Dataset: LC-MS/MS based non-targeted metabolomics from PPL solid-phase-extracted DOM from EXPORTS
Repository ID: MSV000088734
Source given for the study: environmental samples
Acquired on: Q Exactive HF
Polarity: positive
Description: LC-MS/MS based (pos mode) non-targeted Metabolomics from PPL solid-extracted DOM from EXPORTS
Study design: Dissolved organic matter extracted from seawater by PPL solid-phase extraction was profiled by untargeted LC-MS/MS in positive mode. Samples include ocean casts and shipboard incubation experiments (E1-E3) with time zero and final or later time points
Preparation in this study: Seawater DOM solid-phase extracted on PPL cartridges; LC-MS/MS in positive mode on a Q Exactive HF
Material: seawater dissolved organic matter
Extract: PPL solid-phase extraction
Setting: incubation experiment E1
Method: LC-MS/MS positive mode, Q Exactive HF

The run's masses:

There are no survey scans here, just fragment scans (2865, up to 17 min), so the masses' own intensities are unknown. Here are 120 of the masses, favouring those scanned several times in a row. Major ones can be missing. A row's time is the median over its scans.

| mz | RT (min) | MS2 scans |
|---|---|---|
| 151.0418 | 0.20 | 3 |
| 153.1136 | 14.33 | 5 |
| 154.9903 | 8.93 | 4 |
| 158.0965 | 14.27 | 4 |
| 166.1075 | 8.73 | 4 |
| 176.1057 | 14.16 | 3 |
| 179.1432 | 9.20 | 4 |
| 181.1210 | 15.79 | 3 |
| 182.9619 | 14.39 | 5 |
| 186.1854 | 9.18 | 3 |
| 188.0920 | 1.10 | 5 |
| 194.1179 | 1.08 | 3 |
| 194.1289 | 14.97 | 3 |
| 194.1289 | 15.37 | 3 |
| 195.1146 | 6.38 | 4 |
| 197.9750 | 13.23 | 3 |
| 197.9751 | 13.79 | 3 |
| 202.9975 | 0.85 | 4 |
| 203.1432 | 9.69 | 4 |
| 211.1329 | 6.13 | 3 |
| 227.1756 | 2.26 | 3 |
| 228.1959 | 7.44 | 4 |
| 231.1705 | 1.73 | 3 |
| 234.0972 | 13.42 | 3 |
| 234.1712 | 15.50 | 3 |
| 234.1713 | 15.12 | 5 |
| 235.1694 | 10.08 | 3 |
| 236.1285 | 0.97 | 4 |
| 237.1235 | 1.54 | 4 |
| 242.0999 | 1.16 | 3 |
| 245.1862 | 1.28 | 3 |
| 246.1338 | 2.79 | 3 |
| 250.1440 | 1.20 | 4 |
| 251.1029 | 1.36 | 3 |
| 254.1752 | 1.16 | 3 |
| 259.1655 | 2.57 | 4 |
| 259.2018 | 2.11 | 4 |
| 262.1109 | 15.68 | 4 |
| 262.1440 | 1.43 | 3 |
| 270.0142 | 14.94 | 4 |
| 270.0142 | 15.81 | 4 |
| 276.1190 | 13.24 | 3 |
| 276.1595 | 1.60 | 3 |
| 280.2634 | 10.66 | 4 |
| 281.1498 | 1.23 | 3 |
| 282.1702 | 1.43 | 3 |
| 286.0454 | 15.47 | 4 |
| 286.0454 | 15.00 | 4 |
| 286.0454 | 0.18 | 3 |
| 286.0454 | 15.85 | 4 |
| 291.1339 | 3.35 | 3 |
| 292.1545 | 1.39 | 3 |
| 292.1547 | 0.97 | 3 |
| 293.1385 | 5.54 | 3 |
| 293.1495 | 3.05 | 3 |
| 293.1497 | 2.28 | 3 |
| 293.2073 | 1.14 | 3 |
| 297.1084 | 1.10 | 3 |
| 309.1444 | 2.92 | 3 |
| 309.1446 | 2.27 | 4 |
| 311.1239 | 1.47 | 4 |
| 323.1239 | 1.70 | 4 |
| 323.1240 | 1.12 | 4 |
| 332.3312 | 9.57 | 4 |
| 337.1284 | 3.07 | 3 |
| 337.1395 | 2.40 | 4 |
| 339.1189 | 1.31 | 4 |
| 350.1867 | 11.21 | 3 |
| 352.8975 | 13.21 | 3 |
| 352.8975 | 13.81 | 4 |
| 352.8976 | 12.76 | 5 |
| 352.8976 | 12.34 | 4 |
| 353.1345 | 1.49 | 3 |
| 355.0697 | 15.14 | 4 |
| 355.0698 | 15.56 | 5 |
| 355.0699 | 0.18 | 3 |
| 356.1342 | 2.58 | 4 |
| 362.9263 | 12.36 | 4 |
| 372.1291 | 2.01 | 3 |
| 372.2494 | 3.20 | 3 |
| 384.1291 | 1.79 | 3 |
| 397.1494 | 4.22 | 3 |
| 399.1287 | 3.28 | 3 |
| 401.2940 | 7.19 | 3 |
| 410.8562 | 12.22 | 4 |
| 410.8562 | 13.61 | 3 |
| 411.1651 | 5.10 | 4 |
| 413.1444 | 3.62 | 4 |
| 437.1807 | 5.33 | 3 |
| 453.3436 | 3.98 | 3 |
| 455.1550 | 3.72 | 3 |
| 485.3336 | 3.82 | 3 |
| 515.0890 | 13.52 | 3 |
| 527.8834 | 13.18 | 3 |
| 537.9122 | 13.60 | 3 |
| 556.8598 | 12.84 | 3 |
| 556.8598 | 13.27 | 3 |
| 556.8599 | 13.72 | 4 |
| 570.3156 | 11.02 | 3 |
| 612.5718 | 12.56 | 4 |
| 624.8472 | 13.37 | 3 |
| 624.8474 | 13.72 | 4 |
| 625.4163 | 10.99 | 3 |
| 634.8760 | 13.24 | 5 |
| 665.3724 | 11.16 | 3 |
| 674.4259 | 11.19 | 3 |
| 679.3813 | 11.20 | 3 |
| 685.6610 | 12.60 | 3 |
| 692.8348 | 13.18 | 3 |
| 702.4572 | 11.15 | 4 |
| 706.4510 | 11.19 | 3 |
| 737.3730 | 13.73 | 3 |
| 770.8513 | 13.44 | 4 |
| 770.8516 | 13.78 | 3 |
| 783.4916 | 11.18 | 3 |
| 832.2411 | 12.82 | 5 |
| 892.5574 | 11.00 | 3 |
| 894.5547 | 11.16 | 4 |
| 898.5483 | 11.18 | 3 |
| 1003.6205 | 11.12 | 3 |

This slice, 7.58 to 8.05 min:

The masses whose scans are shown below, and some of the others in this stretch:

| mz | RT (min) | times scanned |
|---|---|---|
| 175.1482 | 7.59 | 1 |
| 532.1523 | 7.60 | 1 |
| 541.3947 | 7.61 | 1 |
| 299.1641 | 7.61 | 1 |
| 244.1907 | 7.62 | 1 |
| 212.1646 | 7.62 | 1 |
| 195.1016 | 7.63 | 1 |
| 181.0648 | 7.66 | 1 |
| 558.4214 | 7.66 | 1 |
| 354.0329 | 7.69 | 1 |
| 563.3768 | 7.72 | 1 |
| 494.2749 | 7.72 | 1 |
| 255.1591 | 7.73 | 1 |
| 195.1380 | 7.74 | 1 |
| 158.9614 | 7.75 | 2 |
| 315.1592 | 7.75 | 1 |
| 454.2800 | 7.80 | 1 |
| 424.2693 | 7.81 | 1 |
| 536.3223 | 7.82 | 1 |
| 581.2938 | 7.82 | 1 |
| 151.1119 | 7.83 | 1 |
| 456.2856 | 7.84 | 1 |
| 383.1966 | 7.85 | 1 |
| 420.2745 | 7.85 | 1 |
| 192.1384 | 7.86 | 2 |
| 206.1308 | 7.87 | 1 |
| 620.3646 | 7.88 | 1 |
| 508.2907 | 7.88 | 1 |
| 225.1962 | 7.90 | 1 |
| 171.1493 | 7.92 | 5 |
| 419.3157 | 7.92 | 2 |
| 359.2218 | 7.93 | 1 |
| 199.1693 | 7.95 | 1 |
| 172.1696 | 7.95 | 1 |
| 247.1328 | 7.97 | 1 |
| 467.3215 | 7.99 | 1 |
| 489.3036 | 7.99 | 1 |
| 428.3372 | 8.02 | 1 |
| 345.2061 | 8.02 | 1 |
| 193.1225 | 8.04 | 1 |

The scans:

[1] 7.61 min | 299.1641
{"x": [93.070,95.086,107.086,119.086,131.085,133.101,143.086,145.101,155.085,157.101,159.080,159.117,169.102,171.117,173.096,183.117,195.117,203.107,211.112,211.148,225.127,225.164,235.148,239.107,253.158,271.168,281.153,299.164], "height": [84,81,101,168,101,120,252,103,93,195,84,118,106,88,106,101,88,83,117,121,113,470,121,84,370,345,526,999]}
The ion is C19H23O3+.
Assigned peaks: 93.070: C7H9+; 95.086: C7H11+; 107.086: C8H11+; 119.086: C9H11+; 131.085: C10H11+; 133.101: C10H13+; 143.086: C11H11+; 145.101: C11H13+; 155.085: C12H11+; 157.101: C12H13+; 159.080: C11H11O+; 159.117: C12H15+; 169.102: C13H13+; 171.117: C13H15+; 173.096: C12H13O+; 183.117: C14H15+; 195.117: C15H15+; 203.107: C13H15O2+; 211.112: C15H15O+; 211.148: C16H19+; 225.127: C16H17O+; 225.164: C17H21+; 239.107: C16H15O2+; 299.164: C19H23O3+ (precursor)

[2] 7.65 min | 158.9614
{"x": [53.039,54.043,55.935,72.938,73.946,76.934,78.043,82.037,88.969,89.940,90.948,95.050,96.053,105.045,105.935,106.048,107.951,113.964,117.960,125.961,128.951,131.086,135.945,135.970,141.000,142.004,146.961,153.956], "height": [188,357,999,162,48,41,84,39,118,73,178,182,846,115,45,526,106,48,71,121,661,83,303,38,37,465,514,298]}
Likely salt cluster ion. A better scan would help confirm this.

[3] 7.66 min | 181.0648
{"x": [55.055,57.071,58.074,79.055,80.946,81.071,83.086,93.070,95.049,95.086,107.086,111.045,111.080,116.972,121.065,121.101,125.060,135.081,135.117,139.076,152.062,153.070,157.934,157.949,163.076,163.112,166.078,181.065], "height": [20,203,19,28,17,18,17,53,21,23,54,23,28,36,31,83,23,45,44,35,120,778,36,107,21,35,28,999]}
Best ion formula, uncertain: C13H9O+.
Assigned peaks: 153.070: C12H9+; 181.065: C13H9O+ (precursor)
Chance of each structure: Fluorenone, O=C1c2ccccc2-c2ccccc21 as [M+H]+, p=0.10; 4-phenylbenzoic-acid, O=C(O)c1ccc(-c2ccccc2)cc1 as [M+H-H2O]+, p=0.03; not listed, p=0.87

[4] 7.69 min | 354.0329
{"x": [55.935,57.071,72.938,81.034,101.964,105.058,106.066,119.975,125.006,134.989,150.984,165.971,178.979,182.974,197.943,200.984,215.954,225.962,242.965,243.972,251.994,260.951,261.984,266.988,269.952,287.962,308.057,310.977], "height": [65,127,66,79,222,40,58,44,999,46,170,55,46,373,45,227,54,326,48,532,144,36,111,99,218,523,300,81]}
Likely inorganic or metal-containing ion.

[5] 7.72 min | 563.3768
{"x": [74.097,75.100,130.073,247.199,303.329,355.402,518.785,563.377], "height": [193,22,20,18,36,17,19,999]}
The ion is C27H56NaO10+. Another ion of the same compound would help confirm this.

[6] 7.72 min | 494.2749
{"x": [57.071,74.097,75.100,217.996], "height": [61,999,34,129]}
Best ion formula, uncertain: C26H40NO8+.
Assigned peaks: 57.071: C4H9+; 74.097: C4H12N+
Chance of each structure for C26H39NO8 [M+H]+: CCC(C)NC(Cc1ccc(OC(=O)C(C)C)c(OC(=O)C(C)C)c1)(OC(=O)C(C)(C)C)C(=O)O, p=0.09; CCC(C)NC(Cc1ccc(OC(=O)C(C)C)c(OC(=O)C(C)C)c1)(OC(=O)CC(C)C)C(=O)O, p=0.03; not listed, p=0.88

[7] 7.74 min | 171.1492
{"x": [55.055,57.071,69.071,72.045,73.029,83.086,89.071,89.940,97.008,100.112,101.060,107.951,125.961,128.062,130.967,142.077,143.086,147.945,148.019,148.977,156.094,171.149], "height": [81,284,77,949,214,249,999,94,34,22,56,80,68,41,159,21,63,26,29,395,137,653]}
Ion C9H19N2O+, likely [M+H]+ of C9H18N2O; structure open.
Assigned peaks: 55.055: C4H7+; 57.071: C4H9+; 69.071: C5H9+; 72.045: C3H6NO+; 83.086: C6H11+; 89.071: C3H9N2O+; 171.149: C9H19N2O+ (precursor)
Chance of each structure for C9H18N2O [M+H]+: 3-Cyclohexyl-1,1-dimethylurea, CN(C)C(=O)NC1CCCCC1, p=0.48; not listed, p=0.52

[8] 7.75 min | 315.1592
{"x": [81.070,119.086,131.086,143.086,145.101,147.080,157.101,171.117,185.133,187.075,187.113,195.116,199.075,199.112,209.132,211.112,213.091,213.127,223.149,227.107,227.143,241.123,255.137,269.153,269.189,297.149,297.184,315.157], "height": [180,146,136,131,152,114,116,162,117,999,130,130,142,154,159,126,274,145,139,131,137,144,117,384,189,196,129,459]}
Ion C19H23O4+, likely [M+H]+ of C19H22O4; structure open.
Assigned peaks: 81.070: C6H9+; 119.086: C9H11+; 131.086: C10H11+; 143.086: C11H11+; 145.101: C11H13+; 147.080: C10H11O+; 157.101: C12H13+; 171.117: C13H15+; 185.133: C14H17+; 187.075: C12H11O2+; 187.113: C13H15O+; 199.075: C13H11O2+; 199.112: C14H15O+; 209.132: C16H17+; 211.112: C15H15O+; 213.091: C14H13O2+; 213.127: C15H17O+; 223.149: C17H19+; 227.107: C15H15O2+; 227.143: C16H19O+; 241.123: C16H17O2+; 297.149: C19H21O3+; 315.157: C19H23O4+ (precursor)
Chance of each structure for C19H22O4 [M+H]+: CC(=O)c1ccc2c(c1)C(=O)CC1C(C)(C(=O)O)CCCC21C, p=0.47; not listed, p=0.53

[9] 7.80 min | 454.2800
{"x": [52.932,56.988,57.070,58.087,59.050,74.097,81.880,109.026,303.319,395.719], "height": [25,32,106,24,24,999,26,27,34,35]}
Best ion formula, uncertain: C24H40NO7+. Another ion of the same compound would help confirm this.
Assigned peaks: 57.070: C4H9+; 74.097: C4H12N+

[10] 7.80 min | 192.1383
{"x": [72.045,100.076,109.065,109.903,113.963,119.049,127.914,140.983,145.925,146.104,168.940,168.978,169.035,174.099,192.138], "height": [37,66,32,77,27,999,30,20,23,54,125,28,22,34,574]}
The ion is C12H18NO+. Likely class: Benzene and substituted derivatives.
Assigned peaks: 100.076: C5H10NO+; 119.049: C8H7O+; 192.138: C12H18NO+ (precursor)

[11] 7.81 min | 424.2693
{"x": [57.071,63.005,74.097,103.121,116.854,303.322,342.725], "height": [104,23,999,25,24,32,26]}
Best ion formula, uncertain: C23H38NO6+. A better scan would help confirm this.
Assigned peaks: 57.071: C4H9+; 74.097: C4H12N+

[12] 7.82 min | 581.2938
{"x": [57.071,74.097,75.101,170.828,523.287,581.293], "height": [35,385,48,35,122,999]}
The ion is C28H46NaO11+. Another ion of the same compound would help confirm this.

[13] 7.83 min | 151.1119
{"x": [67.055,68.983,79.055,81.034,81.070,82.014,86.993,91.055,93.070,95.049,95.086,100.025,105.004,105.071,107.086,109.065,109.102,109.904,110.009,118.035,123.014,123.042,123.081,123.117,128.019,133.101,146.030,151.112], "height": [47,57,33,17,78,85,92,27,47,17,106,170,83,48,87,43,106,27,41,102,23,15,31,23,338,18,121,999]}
The ion is C10H15O+.

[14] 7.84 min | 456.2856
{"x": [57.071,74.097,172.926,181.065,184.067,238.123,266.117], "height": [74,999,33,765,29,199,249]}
Small ions: 74.097 C4H12N+, 57.071 C4H9+. No formula scored well. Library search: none.

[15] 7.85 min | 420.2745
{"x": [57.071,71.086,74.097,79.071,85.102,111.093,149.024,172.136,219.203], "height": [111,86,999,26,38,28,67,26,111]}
Best ion formula, uncertain: C24H38NO5+. Another ion of the same compound would help confirm this.
Assigned peaks: 57.071: C4H9+; 71.086: C5H11+; 74.097: C4H12N+; 149.024: C8H5O3+

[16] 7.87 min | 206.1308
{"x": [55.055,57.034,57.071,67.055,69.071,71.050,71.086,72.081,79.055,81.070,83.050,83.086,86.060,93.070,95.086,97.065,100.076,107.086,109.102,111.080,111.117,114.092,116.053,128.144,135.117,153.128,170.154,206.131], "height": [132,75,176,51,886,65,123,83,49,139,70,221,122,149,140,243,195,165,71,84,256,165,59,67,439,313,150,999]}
Losses from the precursor: HCl to 170.154. Small ions: 170.154 C10H20NO+, 153.128 C10H17O+, 135.117 C10H15+, 128.144 C8H18N+, 114.092 C6H12NO+, 111.117 C8H15+, 109.102 C8H13+, 107.086 C8H11+, 100.076 C5H10NO+, 97.065 C6H9O+, 95.086 C7H11+, 93.070 C7H9+, 86.060 C4H8NO+, 83.086 C6H11+, 83.050 C5H7O+, 81.070 C6H9+, 79.055 C6H7+, 72.081 C4H10N+, 71.050 C4H7O+, 69.071 C5H9+, 67.055 C5H7+, 57.071 C4H9+. No formula scored well. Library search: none.

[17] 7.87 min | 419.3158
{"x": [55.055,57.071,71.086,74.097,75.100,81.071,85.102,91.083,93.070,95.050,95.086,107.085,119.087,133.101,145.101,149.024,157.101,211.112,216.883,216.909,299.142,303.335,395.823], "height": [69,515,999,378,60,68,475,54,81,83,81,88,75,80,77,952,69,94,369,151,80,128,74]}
[M+H]+ of C26H42O4; a weak lead is Diisononyl phthalate, CC(C)CCCCCCOC(=O)c1ccccc1C(=O)OCCCCCCC(C)C or something close to it. Likely class: Benzene and substituted derivatives.
Assigned peaks: 55.055: C4H7+; 57.071: C4H9+; 71.086: C5H11+; 81.071: C6H9+; 85.102: C6H13+; 93.070: C7H9+; 95.050: C6H7O+; 95.086: C7H11+; 107.085: C8H11+; 119.087: C9H11+; 133.101: C10H13+; 145.101: C11H13+; 149.024: C8H5O3+; 157.101: C12H13+; 211.112: C15H15O+

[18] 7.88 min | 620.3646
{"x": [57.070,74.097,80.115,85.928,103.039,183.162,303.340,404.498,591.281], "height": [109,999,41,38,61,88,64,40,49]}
The ion is C30H54NO12+. Likely class: Benzene and substituted derivatives. A better scan would help confirm this.
Assigned peaks: 57.070: C4H9+; 103.039: C4H7O3+

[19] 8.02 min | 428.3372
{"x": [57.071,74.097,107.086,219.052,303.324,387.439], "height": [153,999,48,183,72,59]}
Best ion formula, uncertain: C24H46NO5+.
Assigned peaks: 57.071: C4H9+; 74.097: C4H12N+; 107.086: C8H11+

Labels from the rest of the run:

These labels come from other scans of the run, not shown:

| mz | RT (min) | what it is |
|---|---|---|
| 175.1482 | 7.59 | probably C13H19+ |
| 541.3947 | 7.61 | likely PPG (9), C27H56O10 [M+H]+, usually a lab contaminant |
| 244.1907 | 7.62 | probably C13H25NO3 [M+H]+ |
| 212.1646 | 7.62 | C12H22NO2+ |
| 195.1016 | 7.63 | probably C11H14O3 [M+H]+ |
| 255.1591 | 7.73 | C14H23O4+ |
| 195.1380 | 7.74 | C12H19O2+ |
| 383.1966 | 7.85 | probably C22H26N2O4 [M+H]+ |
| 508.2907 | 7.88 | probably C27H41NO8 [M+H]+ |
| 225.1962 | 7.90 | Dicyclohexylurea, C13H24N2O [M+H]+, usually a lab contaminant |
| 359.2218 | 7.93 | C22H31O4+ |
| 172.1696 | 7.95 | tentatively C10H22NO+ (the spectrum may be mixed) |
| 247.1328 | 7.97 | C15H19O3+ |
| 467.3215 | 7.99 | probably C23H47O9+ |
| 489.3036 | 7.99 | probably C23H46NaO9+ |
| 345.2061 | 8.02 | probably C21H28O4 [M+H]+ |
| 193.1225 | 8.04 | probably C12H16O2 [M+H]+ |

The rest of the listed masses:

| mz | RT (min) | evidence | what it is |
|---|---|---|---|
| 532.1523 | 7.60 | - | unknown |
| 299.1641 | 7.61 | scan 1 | C19H23O3+ |
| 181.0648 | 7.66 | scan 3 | tentatively C13H9O+ |
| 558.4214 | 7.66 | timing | probably [M+NH4]+ of the molecule that gives 541.3947 (likely PPG (9)), usually a lab contaminant |
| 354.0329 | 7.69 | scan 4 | probably an inorganic or metal-containing ion |
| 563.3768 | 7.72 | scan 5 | probably C27H56NaO10+ |
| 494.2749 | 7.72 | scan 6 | tentatively C26H40NO8+ |
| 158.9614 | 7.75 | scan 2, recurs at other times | probably a salt cluster ion (perhaps background, or a peak's tail) |
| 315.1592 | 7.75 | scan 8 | probably C19H22O4 [M+H]+ |
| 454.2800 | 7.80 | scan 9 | tentatively C24H40NO7+ |
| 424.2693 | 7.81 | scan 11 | tentatively C23H38NO6+ |
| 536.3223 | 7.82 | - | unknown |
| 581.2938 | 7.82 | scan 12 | probably C28H46NaO11+ |
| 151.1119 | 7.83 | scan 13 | probably C10H15O+ |
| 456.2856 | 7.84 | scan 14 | unknown |
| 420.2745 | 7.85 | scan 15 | tentatively C24H38NO5+ |
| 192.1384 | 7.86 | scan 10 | C12H18NO+ |
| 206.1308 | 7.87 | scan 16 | unknown |
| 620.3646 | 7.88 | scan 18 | probably C30H54NO12+ |
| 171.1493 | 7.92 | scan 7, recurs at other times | probably C9H18N2O [M+H]+ (perhaps background, or a peak's tail) |
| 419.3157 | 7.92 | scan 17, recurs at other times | tentatively Diisononyl phthalate or an isomer, C26H42O4 [M+H]+, usually a lab contaminant (perhaps background, or a peak's tail) |
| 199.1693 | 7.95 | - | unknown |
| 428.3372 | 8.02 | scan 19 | tentatively C24H46NO5+ |

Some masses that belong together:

- At 7.61 min, 2 masses probably come from one molecule, likely PPG (9) (C27H56O10), usually a lab contaminant: 541.3947 [M+H]+ and 558.4214 [M+NH4]+.